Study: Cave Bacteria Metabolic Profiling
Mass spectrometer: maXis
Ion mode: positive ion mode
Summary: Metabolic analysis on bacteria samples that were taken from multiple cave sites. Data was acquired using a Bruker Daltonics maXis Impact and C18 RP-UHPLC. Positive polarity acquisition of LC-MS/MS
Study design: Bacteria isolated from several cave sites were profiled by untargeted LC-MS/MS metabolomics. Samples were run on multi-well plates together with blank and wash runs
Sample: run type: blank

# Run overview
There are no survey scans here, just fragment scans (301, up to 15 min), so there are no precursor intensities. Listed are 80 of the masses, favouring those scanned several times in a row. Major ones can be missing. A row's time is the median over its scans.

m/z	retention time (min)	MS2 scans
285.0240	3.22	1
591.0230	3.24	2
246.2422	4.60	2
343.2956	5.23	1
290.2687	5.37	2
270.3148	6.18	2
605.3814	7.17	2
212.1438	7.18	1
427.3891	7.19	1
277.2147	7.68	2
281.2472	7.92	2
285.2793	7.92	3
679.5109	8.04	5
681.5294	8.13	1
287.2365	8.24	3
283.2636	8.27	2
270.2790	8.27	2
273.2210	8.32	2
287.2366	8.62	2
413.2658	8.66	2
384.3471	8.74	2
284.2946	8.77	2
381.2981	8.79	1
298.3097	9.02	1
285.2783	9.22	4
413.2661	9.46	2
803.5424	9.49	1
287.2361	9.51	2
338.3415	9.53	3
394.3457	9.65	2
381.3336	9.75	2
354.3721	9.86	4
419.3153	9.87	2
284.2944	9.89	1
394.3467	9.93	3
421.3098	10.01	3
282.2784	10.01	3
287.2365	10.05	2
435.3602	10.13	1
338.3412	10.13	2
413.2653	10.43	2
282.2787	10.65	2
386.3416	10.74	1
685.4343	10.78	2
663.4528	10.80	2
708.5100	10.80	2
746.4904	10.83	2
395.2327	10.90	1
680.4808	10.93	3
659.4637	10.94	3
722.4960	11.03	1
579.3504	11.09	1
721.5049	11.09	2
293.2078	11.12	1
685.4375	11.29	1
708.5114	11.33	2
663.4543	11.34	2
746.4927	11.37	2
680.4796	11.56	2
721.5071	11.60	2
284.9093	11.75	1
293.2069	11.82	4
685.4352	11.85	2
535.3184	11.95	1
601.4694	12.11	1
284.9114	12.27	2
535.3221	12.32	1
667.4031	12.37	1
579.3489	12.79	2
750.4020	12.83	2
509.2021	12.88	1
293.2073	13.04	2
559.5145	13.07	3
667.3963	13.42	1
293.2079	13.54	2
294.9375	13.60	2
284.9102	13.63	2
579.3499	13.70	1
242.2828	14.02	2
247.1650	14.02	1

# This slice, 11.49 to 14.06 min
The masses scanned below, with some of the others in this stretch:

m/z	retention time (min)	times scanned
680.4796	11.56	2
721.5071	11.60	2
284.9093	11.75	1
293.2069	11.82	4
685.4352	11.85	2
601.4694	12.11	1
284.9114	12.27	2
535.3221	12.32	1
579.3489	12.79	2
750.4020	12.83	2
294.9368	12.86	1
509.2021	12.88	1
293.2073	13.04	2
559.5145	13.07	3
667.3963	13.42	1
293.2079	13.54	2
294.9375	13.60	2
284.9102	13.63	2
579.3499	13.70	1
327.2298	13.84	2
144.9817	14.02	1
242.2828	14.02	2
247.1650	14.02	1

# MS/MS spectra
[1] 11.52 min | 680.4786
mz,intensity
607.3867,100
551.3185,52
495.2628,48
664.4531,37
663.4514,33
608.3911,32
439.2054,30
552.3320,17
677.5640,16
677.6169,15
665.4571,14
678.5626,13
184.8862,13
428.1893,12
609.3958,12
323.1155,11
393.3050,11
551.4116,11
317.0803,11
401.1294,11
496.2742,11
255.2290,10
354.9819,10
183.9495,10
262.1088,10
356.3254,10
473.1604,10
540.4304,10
Ion formula probably C42H67NO4P+.
Fragment ions:
  m/z 664.4531 C41H63NO4P+ (CH4 lost)
  m/z 663.4514 C42H64O4P+ (NH3 lost)
  m/z 607.3867 C38H56O4P+ (C4H11N lost)
  m/z 495.2628 C30H40O4P+ (C12H27N lost)
  m/z 439.2054 C26H32O4P+

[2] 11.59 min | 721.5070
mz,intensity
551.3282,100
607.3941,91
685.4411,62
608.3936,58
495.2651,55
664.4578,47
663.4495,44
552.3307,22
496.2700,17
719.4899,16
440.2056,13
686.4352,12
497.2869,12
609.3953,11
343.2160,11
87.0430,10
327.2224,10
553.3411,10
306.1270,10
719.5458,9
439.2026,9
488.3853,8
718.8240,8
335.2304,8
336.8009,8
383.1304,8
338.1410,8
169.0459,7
Ion formula probably C44H70N2O4P+. This ion alone may not settle the call.
Fragment ions:
  m/z 663.4495 C42H64O4P+ (C2H6N2 lost)
  m/z 608.3936 C37H55NO4P+ (C7H15N lost)
  m/z 607.3941 C38H56O4P+ (C6H14N2 lost)
  m/z 553.3411 C34H50O4P+ (C10H20N2 lost)
  m/z 551.3282 C34H48O4P+ (C10H22N2 lost)
  m/z 497.2869 C30H42O4P+
  m/z 495.2651 C30H40O4P+
  m/z 439.2026 C26H32O4P+

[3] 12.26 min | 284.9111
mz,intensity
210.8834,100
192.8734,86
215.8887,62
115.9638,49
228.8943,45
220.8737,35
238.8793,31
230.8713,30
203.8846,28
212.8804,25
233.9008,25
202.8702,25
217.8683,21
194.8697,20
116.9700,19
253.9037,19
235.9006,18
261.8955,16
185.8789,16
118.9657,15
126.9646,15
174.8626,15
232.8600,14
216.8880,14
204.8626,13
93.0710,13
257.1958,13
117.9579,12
Reads as inorganic or metal-containing ion.

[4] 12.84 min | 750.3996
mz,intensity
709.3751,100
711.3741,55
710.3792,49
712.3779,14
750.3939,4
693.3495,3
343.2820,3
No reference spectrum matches. Tentative formulas, best first: C46H56NO8+, score 0.09.

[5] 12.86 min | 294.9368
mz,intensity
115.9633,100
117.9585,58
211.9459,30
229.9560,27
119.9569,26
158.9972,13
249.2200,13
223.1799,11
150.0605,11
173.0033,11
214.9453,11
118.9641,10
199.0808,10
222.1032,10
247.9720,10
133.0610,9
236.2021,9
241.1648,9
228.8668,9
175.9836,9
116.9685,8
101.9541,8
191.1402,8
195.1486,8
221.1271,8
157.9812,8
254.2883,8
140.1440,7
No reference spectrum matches. Formula: undetermined.

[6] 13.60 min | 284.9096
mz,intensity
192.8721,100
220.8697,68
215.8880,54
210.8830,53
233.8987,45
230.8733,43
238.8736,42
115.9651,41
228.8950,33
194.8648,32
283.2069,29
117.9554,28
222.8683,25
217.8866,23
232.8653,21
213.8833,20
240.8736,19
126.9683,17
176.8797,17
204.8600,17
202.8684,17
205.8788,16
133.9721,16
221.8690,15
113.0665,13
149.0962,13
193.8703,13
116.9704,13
Reads as inorganic or metal-containing ion. This scan alone may not settle the call.

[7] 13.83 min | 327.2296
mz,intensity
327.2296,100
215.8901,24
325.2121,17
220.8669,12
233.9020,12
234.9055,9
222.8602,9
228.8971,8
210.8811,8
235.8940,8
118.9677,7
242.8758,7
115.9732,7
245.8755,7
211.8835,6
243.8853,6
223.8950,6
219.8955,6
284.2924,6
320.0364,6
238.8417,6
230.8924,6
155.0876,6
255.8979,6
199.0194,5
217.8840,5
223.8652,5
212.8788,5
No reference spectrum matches. Formula: undetermined.

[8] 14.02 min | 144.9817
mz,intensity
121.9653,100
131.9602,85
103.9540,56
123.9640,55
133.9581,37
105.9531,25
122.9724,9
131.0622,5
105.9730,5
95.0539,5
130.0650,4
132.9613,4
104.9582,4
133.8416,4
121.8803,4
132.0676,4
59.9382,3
Reads as inorganic or metal-containing ion.

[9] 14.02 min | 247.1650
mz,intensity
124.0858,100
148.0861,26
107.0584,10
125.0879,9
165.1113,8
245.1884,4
Ion formula probably C12H19N6+.
Fragment ions:
  m/z 148.0861 C8H10N3+ (C4H9N3 lost)
  m/z 124.0858 C6H10N3+ (C6H9N3 lost)

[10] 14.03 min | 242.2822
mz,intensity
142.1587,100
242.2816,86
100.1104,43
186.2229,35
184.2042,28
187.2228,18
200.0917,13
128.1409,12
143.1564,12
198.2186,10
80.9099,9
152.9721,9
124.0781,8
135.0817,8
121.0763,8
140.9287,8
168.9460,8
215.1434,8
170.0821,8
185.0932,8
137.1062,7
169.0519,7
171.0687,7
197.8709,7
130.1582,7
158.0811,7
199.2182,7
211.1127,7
[M]+ of C16H36N; best candidate, uncertain: Tetrabutylammonium, CCCC[N+](CCCC)(CCCC)CCCC.
Fragment ions:
  m/z 242.2816 C16H36N+ (precursor)
  m/z 186.2229 C12H28N+ (C4H8 lost)
  m/z 184.2042 C12H26N+ (C4H10 lost)
  m/z 142.1587 C9H20N+ (C7H16 lost)
  m/z 130.1582 C8H20N+ (C8H16 lost)
  m/z 100.1104 C6H14N+ (C10H22 lost)
Chance of each structure for C16H36N [M]+:
  Tetrabutylammonium, CCCC[N+](CCCC)(CCCC)CCCC: 58%
  something else: 42%

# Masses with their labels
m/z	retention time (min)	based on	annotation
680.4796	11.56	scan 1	tentatively C42H67NO4P+
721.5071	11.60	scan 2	tentatively C44H70N2O4P+
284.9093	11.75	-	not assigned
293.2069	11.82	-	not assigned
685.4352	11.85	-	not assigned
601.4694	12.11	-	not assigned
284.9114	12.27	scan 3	probably an inorganic or metal-containing ion
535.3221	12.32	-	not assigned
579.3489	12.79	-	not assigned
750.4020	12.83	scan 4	not assigned
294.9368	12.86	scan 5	not assigned
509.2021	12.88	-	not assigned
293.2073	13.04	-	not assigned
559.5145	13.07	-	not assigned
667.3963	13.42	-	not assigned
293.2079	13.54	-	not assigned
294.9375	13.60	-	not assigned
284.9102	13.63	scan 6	probably an inorganic or metal-containing ion
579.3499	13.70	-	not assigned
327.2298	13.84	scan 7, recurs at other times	not assigned (perhaps background, or a peak's tail)
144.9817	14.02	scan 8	probably an inorganic or metal-containing ion
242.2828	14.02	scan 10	tentatively Tetrabutylammonium, C16H36N [M]+, usually a lab contaminant
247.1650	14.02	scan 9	tentatively C12H19N6+